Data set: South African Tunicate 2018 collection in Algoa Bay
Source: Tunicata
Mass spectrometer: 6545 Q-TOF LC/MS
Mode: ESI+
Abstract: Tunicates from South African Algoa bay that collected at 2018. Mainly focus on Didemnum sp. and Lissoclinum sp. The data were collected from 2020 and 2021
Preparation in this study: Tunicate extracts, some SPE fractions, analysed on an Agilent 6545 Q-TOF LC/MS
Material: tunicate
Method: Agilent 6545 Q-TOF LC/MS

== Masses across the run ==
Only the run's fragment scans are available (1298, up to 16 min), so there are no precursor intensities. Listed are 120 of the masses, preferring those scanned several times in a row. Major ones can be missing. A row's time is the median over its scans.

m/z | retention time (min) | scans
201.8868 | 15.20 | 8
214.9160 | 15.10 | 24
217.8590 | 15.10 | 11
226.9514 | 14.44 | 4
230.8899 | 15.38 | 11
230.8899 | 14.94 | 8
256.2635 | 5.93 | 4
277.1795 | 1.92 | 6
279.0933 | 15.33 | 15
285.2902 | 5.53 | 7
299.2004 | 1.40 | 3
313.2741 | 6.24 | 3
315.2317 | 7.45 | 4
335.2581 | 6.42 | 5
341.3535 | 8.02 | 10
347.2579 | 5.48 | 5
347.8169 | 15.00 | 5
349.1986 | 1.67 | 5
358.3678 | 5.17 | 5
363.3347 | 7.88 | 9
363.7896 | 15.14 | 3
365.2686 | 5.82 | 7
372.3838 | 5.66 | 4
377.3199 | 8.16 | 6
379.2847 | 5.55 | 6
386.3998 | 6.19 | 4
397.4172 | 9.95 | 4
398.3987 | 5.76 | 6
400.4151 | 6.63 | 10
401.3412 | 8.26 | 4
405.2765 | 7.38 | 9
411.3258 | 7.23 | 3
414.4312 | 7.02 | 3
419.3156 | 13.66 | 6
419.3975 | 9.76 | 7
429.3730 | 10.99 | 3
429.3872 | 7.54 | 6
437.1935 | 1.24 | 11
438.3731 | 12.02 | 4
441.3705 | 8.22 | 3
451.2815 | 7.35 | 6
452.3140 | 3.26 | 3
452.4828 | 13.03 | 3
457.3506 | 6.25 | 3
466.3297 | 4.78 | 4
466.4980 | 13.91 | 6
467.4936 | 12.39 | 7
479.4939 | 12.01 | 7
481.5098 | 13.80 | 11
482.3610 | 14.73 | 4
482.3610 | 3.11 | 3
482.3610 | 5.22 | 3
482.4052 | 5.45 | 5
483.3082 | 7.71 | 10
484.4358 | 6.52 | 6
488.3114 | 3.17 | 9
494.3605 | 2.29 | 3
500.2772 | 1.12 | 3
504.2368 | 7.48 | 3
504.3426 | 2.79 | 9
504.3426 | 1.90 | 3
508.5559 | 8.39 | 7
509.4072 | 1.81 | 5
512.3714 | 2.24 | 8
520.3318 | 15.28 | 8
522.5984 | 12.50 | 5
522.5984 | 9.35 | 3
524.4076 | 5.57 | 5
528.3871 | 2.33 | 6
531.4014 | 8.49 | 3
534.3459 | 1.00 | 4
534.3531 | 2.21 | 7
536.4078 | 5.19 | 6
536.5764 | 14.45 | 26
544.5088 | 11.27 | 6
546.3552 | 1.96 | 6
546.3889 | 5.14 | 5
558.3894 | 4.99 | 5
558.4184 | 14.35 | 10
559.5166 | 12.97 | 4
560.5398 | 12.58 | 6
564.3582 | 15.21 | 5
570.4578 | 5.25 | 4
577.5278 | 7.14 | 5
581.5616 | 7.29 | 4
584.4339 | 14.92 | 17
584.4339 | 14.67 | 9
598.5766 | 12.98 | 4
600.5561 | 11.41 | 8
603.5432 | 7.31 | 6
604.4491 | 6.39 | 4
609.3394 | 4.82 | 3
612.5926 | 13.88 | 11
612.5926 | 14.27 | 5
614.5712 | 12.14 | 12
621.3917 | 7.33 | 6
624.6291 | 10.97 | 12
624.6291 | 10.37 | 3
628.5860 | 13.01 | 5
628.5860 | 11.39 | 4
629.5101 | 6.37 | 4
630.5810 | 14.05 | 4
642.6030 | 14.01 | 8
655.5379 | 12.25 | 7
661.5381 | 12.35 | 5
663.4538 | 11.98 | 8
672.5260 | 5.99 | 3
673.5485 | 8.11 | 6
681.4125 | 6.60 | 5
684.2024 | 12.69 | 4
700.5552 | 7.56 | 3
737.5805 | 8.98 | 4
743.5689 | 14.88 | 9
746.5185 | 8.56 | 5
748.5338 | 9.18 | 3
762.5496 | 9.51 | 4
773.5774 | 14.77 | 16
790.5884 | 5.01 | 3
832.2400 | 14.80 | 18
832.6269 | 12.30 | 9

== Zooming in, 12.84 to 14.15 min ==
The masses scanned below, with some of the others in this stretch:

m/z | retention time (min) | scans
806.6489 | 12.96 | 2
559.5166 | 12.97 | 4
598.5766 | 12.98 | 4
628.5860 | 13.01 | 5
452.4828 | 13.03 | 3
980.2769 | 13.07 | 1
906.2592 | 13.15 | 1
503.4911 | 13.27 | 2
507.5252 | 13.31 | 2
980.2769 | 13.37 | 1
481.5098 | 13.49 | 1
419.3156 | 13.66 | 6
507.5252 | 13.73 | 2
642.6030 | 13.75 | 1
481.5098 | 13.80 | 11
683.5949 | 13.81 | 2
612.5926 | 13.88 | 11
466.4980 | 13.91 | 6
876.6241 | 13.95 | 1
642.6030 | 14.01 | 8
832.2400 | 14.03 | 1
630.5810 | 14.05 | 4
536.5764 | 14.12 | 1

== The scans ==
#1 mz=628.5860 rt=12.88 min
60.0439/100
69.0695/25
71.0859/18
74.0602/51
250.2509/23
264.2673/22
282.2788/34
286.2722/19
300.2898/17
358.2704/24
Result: Tentatively the lipid Cer 38:0;O4 (C38H77NO5, [M+H]+). (p = 0.58).
Annotated peaks:
- 300.2898 C18H38NO2+
- 286.2722 C17H36NO2+
- 282.2788 C18H36NO+
- 264.2673 C18H34N+
- 74.0602 C3H8NO+
- 71.0859 C5H11+
- 69.0695 C5H9+
- 60.0439 C2H6NO+

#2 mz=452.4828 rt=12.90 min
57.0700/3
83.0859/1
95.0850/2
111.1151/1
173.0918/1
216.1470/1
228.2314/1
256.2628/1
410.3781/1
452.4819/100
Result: Best ion formula, uncertain: C30H62NO+. (p = 0.87).
Annotated peaks:
- 452.4819 C30H62NO+ precursor
- 256.2628 C16H34NO+ (loss of C14H28)
- 228.2314 C14H30NO+
- 95.0850 C7H11+
- 83.0859 C6H11+
- 57.0700 C4H9+

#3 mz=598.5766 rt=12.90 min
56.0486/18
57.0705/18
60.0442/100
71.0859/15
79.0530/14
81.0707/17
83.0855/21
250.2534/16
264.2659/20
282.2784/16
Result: Tentatively the lipid Cer 37:0;O3 (C37H75NO4, [M+H]+). (p = 0.63).
Annotated peaks:
- 282.2784 C18H36NO+
- 250.2534 C17H32N+
- 83.0855 C6H11+
- 81.0707 C6H9+
- 71.0859 C5H11+
- 60.0442 C2H6NO+
- 57.0705 C4H9+
- 56.0486 C3H6N+

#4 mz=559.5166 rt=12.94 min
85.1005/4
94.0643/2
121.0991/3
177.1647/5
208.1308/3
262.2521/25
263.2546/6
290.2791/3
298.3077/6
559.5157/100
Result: [M+Na]+ of C34H68N2O2; a weak lead is N-[2-(hexadecanoylamino)ethyl]hexadecanamide, CCCCCCCCCCCCCCCC(=O)NCCNC(=O)CCCCCCCCCCCCCCC or something close to it. Another ion of the same compound would help confirm this. (p = 0.52).
Annotated peaks:
- 559.5157 C34H68N2NaO2+ precursor
- 262.2521 C18H32N+
- 208.1308 C10H19NNaO2+
- 94.0643 C6H8N+
- 85.1005 C6H13+

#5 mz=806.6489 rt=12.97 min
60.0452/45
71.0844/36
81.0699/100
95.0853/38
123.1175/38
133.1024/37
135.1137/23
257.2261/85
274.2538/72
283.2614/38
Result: Low-mass fragments fit 123.1175 C9H15+, 95.0853 C7H11+, 81.0699 C6H9+, 60.0452 C2H6NO+. Formula: undetermined. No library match.

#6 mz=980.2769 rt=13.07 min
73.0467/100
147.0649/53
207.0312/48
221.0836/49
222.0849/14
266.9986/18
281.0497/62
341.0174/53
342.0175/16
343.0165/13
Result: Reads as siloxane background ion. (p = 0.95)

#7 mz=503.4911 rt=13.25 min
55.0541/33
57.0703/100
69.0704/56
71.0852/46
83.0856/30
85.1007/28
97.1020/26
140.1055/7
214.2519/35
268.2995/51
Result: Best ion formula, uncertain: C31H64N2NaO+. Another ion of the same compound would help confirm this. (p = 0.71).
Annotated peaks:
- 268.2995 C18H38N+
- 214.2519 C14H32N+
- 140.1055 C6H15NNaO+
- 97.1020 C7H13+
- 85.1007 C6H13+
- 83.0856 C6H11+
- 71.0852 C5H11+
- 69.0704 C5H9+
- 57.0703 C4H9+
- 55.0541 C4H7+

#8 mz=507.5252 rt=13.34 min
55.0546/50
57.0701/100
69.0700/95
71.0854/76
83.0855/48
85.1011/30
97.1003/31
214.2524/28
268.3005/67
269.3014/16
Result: Ion C33H67N2O+, likely [M+H]+ of C33H66N2O; structure open. (p = 0.98).
Annotated peaks:
- 268.3005 C18H38N+
- 214.2524 C14H32N+
- 97.1003 C7H13+
- 85.1011 C6H13+
- 83.0855 C6H11+
- 71.0854 C5H11+
- 69.0700 C5H9+
- 57.0701 C4H9+
- 55.0546 C4H7+
Structure candidates for C33H66N2O [M+H]+, most likely first:
- CCCCCCCCC=CCCCCCCCCNC(=O)NCCCCCCCCCCCCCC (in silico) 21%
- not listed 79%

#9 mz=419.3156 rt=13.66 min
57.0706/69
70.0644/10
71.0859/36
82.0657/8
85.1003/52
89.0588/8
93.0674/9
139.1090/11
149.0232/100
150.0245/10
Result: Low-mass fragments fit 89.0588 C4H9O2+, 85.1003 C6H13+, 82.0657 C5H8N+, 71.0859 C5H11+, 70.0644 C4H8N+, 57.0706 C4H9+. Formula: undetermined. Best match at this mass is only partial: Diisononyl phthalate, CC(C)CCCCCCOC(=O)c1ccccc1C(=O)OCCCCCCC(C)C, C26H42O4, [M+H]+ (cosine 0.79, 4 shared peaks).

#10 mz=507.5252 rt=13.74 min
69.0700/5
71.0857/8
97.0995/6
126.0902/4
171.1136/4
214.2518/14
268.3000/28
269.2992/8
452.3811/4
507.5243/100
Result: Ion C33H67N2O+, likely [M+H]+ of C33H66N2O; structure open. (p = 0.90).
Annotated peaks:
- 507.5243 C33H67N2O+ precursor
- 268.3000 C18H38N+
- 214.2518 C14H32N+
- 71.0857 C5H11+
- 69.0700 C5H9+
Structure candidates for C33H66N2O [M+H]+, most likely first:
- CCCCCCCCC=CCCCCCCCCNC(=O)NCCCCCCCCCCCCCC (in silico) 20%
- not listed 80%

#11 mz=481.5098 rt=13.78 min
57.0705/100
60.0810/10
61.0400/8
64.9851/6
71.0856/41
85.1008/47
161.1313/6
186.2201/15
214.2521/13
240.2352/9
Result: Ion C31H65N2O+, likely [M+H]+ of C31H64N2O; structure open. (p = 0.87).
Annotated peaks:
- 214.2521 C14H32N+
- 85.1008 C6H13+
- 71.0856 C5H11+
- 60.0810 C3H10N+
- 57.0705 C4H9+
Structure candidates for C31H64N2O [M+H]+, most likely first:
- 1-dodecyl-3-octadecylurea, CCCCCCCCCCCCCCCCCCNC(=O)NCCCCCCCCCCCC 16%
- CCCCCCCCCCCCCCCCNC(=O)NCCCCCCCCCCCCCC (in silico) 8%
- not listed 76%

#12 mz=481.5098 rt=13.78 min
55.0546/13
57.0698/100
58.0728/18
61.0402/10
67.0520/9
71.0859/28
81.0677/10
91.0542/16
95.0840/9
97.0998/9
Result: Best ion formula, uncertain: C31H65N2O+. A better scan would help confirm this. (p = 0.73).
Annotated peaks:
- 91.0542 C7H7+
- 71.0859 C5H11+
- 57.0698 C4H9+
- 55.0546 C4H7+

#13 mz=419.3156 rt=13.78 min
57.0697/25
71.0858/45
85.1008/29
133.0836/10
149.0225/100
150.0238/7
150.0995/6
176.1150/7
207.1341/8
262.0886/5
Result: Formula candidates: C26H43O4+, score 0.85. Under C26H43O4+: fragments: 149.0225 C8H5O3+, 85.1008 C6H13+, 71.0858 C5H11+, 57.0697 C4H9+. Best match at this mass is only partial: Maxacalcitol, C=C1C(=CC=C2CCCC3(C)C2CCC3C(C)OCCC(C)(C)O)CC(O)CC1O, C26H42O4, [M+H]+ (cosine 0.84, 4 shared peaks).

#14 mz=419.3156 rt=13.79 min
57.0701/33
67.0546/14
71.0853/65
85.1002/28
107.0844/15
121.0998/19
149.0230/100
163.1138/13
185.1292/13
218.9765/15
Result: Ion C26H43O4+, likely [M+H]+ of C26H42O4; structure open. A better scan would help confirm this. (p = 0.93).
Annotated peaks:
- 149.0230 C8H5O3+
- 85.1002 C6H13+
- 71.0853 C5H11+
- 67.0546 C5H7+
- 57.0701 C4H9+
Structure candidates for C26H42O4 [M+H]+, most likely first:
- CC(C)CCCCCCCOC(=O)c1ccccc1C(=O)OCCCCCC(C)C 10%
- Bis(3,5,5-trimethylhexyl) phthalate, CC(CCOC(=O)c1ccccc1C(=O)OCCC(C)CC(C)(C)C)CC(C)(C)C 9%
- Octyl decyl phthalate, CCCCCCCCCCOC(=O)c1ccccc1C(=O)OCCCCCCCC 6%
- bis(2,4-dimethylheptyl) benzene-1,2-dicarboxylate, CCCC(C)CC(C)COC(=O)c1ccccc1C(=O)OCC(C)CC(C)CCC 5%
- not listed 70%

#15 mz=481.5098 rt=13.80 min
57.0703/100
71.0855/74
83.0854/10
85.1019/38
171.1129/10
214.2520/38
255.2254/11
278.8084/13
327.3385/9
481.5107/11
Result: Ion C31H65N2O+, likely [M+H]+ of C31H64N2O; structure open. (p = 0.85).
Annotated peaks:
- 481.5107 C31H65N2O+ precursor
- 327.3385 C20H43N2O+ (loss of C11H22)
- 214.2520 C14H32N+
- 85.1019 C6H13+
- 83.0854 C6H11+
- 71.0855 C5H11+
- 57.0703 C4H9+
Structure candidates for C31H64N2O [M+H]+, most likely first:
- 1-dodecyl-3-octadecylurea, CCCCCCCCCCCCCCCCCCNC(=O)NCCCCCCCCCCCC 16%
- CCCCCCCCCCCCCCCCNC(=O)NCCCCCCCCCCCCCC (in silico) 8%
- not listed 76%

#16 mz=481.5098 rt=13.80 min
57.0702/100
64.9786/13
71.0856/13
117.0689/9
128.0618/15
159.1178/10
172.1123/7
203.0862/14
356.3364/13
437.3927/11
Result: Ion C31H65N2O+, likely [M+H]+ of C31H64N2O; structure open. A better scan would help confirm this. (p = 0.83).
Annotated peaks:
- 71.0856 C5H11+
- 57.0702 C4H9+
Structure candidates for C31H64N2O [M+H]+, most likely first:
- 1-dodecyl-3-octadecylurea, CCCCCCCCCCCCCCCCCCNC(=O)NCCCCCCCCCCCC 14%
- CCCCCCCCCCCCCCCCNC(=O)NCCCCCCCCCCCCCC (in silico) 7%
- not listed 79%

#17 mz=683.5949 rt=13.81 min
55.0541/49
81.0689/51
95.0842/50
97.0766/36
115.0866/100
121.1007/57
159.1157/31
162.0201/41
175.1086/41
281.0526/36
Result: Low-mass fragments fit 121.1007 C9H13+, 115.0866 C5H11N2O+, 97.0766 C5H9N2+, 55.0541 C4H7+. Formula: undetermined. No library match.

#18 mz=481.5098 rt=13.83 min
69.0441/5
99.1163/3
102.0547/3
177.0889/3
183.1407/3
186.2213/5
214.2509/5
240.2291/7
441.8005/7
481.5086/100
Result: Composition C31H65N2O+; not identified further. A better scan would help confirm this.

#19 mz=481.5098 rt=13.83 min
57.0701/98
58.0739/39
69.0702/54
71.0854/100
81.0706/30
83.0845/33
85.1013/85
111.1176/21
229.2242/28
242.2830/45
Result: Ion C31H65N2O+, likely [M+H]+ of C31H64N2O; structure open. A better scan would help confirm this. (p = 0.82).
Annotated peaks:
- 242.2830 C16H36N+
- 111.1176 C8H15+
- 85.1013 C6H13+
- 83.0845 C6H11+
- 81.0706 C6H9+
- 71.0854 C5H11+
- 69.0702 C5H9+
- 57.0701 C4H9+
Structure candidates for C31H64N2O [M+H]+, most likely first:
- 1-dodecyl-3-octadecylurea, CCCCCCCCCCCCCCCCCCNC(=O)NCCCCCCCCCCCC 14%
- CCCCCCCCCCCCCCCCNC(=O)NCCCCCCCCCCCCCC (in silico) 7%
- not listed 79%

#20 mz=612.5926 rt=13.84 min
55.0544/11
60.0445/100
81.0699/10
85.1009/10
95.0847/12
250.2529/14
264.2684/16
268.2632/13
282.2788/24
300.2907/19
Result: Tentatively the lipid Cer 38:0;O3 (C38H77NO4, [M+H]+). (p = 0.65).
Annotated peaks:
- 300.2907 C18H38NO2+
- 282.2788 C18H36NO+
- 268.2632 C17H34NO+
- 264.2684 C18H34N+
- 250.2529 C17H32N+
- 95.0847 C7H11+
- 85.1009 C6H13+
- 81.0699 C6H9+
- 60.0445 C2H6NO+
- 55.0544 C4H7+

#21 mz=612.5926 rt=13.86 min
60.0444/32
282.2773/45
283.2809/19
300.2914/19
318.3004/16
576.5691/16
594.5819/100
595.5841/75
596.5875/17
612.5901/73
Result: Best ion formula, uncertain: C38H78NO4+. A better scan would help confirm this.

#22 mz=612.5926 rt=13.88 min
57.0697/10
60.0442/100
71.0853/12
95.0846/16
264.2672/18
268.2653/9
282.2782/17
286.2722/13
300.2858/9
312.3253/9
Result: Tentatively the lipid Cer 38:0;O3 (C38H77NO4, [M+H]+). (p = 0.64).
Annotated peaks:
- 312.3253 C20H42NO+
- 282.2782 C18H36NO+
- 264.2672 C18H34N+
- 95.0846 C7H11+
- 71.0853 C5H11+
- 60.0442 C2H6NO+
- 57.0697 C4H9+

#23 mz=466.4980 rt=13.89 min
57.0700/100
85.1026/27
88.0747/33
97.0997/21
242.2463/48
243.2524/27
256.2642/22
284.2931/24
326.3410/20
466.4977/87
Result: Best ion formula, uncertain: C31H64NO+. (p = 0.88).
Annotated peaks:
- 466.4977 C31H64NO+ precursor
- 326.3410 C21H44NO+ (loss of C10H20)
- 284.2931 C18H38NO+ (loss of C13H26)
- 256.2642 C16H34NO+
- 88.0747 C4H10NO+
- 57.0700 C4H9+
Structure candidates for C31H63NO [M+H]+, most likely first:
- hentriacontanamide, CCCCCCCCCCCCCCCCCCCCCCCCCCCCCCC(N)=O 19%
- N-hentriacontan-16-ylidenehydroxylamine, CCCCCCCCCCCCCCCC(CCCCCCCCCCCCCCC)=NO 5%
- not listed 76%

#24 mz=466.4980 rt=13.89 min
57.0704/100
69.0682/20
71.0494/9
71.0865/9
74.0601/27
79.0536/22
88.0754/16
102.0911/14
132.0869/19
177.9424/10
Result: Ion C31H64NO+, likely [M+H]+ of C31H63NO; structure open. (p = 0.74).
Annotated peaks:
- 102.0911 C5H12NO+
- 88.0754 C4H10NO+
- 79.0536 C6H7+
- 74.0601 C3H8NO+
- 71.0865 C5H11+
- 71.0494 C4H7O+
- 57.0704 C4H9+
Structure candidates for C31H63NO [M+H]+, most likely first:
- hentriacontanamide, CCCCCCCCCCCCCCCCCCCCCCCCCCCCCCC(N)=O 35%
- not listed 65%

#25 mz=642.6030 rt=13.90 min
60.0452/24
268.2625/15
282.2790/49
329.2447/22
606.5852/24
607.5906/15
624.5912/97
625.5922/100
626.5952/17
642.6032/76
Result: Composition C39H80NO5+; not identified further. (p = 0.96).
Annotated peaks:
- 642.6032 C39H80NO5+ precursor
- 624.5912 C39H78NO4+ (loss of H2O)
- 282.2790 C18H36NO+
- 268.2625 C17H34NO+
- 60.0452 C2H6NO+

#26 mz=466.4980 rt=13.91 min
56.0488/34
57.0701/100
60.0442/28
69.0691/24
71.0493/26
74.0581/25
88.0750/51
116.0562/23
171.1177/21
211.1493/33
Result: Ion C31H64NO+, likely [M+H]+ of C31H63NO; structure open. (p = 0.70).
Annotated peaks:
- 88.0750 C4H10NO+
- 71.0493 C4H7O+
- 69.0691 C5H9+
- 60.0442 C2H6NO+
- 57.0701 C4H9+
- 56.0488 C3H6N+
Structure candidates for C31H63NO [M+H]+, most likely first:
- hentriacontanamide, CCCCCCCCCCCCCCCCCCCCCCCCCCCCCCC(N)=O 31%
- not listed 69%

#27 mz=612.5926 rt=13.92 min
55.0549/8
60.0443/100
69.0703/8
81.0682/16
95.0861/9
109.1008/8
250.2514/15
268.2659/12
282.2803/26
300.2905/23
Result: Tentatively the lipid Cer 38:0;O3 (C38H77NO4, [M+H]+). (p = 0.63).
Annotated peaks:
- 300.2905 C18H38NO2+
- 282.2803 C18H36NO+
- 250.2514 C17H32N+
- 109.1008 C8H13+
- 95.0861 C7H11+
- 69.0703 C5H9+
- 60.0443 C2H6NO+
- 55.0549 C4H7+

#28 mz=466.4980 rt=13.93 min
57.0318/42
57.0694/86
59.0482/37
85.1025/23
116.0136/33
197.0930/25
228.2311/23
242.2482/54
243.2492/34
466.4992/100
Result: Best ion formula, uncertain: C31H64NO+. (p = 0.81).
Annotated peaks:
- 466.4992 C31H64NO+ precursor
- 242.2482 C15H32NO+
- 228.2311 C14H30NO+
- 59.0482 C3H7O+
- 57.0694 C4H9+

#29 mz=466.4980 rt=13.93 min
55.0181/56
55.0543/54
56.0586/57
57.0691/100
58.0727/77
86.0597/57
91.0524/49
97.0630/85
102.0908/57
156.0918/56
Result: Best ion formula, uncertain: C31H64NO+.

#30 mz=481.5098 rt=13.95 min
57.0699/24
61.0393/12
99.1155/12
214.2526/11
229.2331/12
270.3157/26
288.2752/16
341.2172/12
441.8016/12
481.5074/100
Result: Composition C31H65N2O+; not identified further. A better scan would help confirm this.

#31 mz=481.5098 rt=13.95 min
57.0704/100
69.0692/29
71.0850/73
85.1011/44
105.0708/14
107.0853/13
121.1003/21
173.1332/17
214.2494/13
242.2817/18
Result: Ion C31H65N2O+, likely [M+H]+ of C31H64N2O; structure open. (p = 0.84).
Annotated peaks:
- 121.1003 C9H13+
- 107.0853 C8H11+
- 85.1011 C6H13+
- 71.0850 C5H11+
- 69.0692 C5H9+
- 57.0704 C4H9+
Structure candidates for C31H64N2O [M+H]+, most likely first:
- 1-dodecyl-3-octadecylurea, CCCCCCCCCCCCCCCCCCNC(=O)NCCCCCCCCCCCC 16%
- CCCCCCCCCCCCCCCCNC(=O)NCCCCCCCCCCCCCC (in silico) 8%
- not listed 76%

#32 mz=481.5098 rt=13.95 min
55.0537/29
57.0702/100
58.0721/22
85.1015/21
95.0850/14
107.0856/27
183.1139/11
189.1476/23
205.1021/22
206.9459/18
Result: Composition C31H65N2O+; not identified further. A better scan would help confirm this. (p = 0.98).
Annotated peaks:
- 107.0856 C8H11+
- 95.0850 C7H11+
- 85.1015 C6H13+
- 57.0702 C4H9+
- 55.0537 C4H7+

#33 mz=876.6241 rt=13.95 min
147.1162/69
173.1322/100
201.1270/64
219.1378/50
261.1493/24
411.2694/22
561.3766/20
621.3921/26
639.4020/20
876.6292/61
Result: Low-mass fragments fit 173.1322 C13H17+, 147.1162 C11H15+. Formula: undetermined. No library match.

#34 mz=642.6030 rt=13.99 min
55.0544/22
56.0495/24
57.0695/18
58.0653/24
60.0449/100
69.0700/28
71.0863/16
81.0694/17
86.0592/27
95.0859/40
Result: Best ion formula, uncertain: C39H80NO5+. (p = 0.69).
Annotated peaks:
- 95.0859 C7H11+
- 81.0694 C6H9+
- 71.0863 C5H11+
- 69.0700 C5H9+
- 57.0695 C4H9+
- 55.0544 C4H7+

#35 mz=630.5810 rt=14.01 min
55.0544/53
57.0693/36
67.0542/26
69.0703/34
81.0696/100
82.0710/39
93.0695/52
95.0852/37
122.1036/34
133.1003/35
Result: Formula candidates: C41H76NO3+, score 0.70. Under C41H76NO3+: assigned product ions: 133.1003 C10H13+, 95.0852 C7H11+, 93.0695 C7H9+, 81.0696 C6H9+, 69.0703 C5H9+, 67.0542 C5H7+, 57.0693 C4H9+, 55.0544 C4H7+. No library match.

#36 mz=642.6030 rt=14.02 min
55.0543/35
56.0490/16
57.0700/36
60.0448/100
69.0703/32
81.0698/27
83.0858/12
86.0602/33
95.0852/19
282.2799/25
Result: Best ion formula, uncertain: C39H80NO5+. (p = 0.60).
Annotated peaks:
- 282.2799 C18H36NO+
- 95.0852 C7H11+
- 83.0858 C6H11+
- 81.0698 C6H9+
- 69.0703 C5H9+
- 57.0700 C4H9+
- 55.0543 C4H7+

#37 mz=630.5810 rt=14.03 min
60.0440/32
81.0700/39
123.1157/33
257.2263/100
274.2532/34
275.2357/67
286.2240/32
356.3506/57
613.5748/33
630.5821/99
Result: Formula candidates: C41H76NO3+, score 0.71. Under C41H76NO3+: peaks explained: 356.3506 C22H46NO2+, 275.2357 C19H31O+, 274.2532 C19H32N+, 257.2263 C19H29+, 81.0700 C6H9+, 60.0440 C2H6NO+. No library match.

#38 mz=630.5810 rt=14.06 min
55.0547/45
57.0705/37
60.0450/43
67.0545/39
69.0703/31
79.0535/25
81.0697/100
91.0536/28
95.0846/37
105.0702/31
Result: Formula candidates: C41H76NO3+, score 0.76. Under C41H76NO3+: fragments: 105.0702 C8H9+, 95.0846 C7H11+, 91.0536 C7H7+, 81.0697 C6H9+, 79.0535 C6H7+, 69.0703 C5H9+, 67.0545 C5H7+, 60.0450 C2H6NO+, 57.0705 C4H9+, 55.0547 C4H7+. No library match.

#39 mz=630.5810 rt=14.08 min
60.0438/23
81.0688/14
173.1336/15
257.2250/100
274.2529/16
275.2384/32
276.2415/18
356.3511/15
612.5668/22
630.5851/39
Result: Low-mass fragments fit 60.0438 C2H6NO+. Formula: undetermined. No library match.

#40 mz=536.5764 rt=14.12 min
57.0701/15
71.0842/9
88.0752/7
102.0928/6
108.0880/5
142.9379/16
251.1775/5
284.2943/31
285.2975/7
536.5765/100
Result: Ion C36H74NO+, likely [M+H]+ of C36H73NO; structure open.

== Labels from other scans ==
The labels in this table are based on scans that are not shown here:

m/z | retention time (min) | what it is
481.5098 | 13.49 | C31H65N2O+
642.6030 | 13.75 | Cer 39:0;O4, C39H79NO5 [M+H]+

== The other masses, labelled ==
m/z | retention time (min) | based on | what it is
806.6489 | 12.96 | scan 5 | unknown
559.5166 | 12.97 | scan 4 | tentatively N-[2-(hexadecanoylamino)ethyl]hexadecanamide or an isomer, C34H68N2O2 [M+Na]+, usually a lab contaminant
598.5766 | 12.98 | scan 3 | tentatively Cer 37:0;O3, C37H75NO4 [M+H]+
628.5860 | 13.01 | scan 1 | tentatively Cer 38:0;O4, C38H77NO5 [M+H]+
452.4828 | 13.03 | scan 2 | tentatively C30H62NO+
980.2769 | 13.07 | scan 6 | probably a siloxane background ion
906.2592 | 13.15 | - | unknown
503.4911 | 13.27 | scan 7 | tentatively C31H64N2NaO+
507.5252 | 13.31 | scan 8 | probably C33H66N2O [M+H]+
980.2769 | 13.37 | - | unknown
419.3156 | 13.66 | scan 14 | probably C26H42O4 [M+H]+
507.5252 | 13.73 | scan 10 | probably C33H66N2O [M+H]+
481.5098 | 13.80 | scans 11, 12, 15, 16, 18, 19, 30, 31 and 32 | probably C31H64N2O [M+H]+
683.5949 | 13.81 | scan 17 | unknown
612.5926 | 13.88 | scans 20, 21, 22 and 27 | tentatively Cer 38:0;O3, C38H77NO4 [M+H]+
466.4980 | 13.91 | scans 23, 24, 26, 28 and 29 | probably C31H63NO [M+H]+
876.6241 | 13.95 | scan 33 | unknown
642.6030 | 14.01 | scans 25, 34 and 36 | C39H80NO5+
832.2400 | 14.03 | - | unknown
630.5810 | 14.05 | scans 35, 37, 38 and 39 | unknown
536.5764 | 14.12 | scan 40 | probably C36H73NO [M+H]+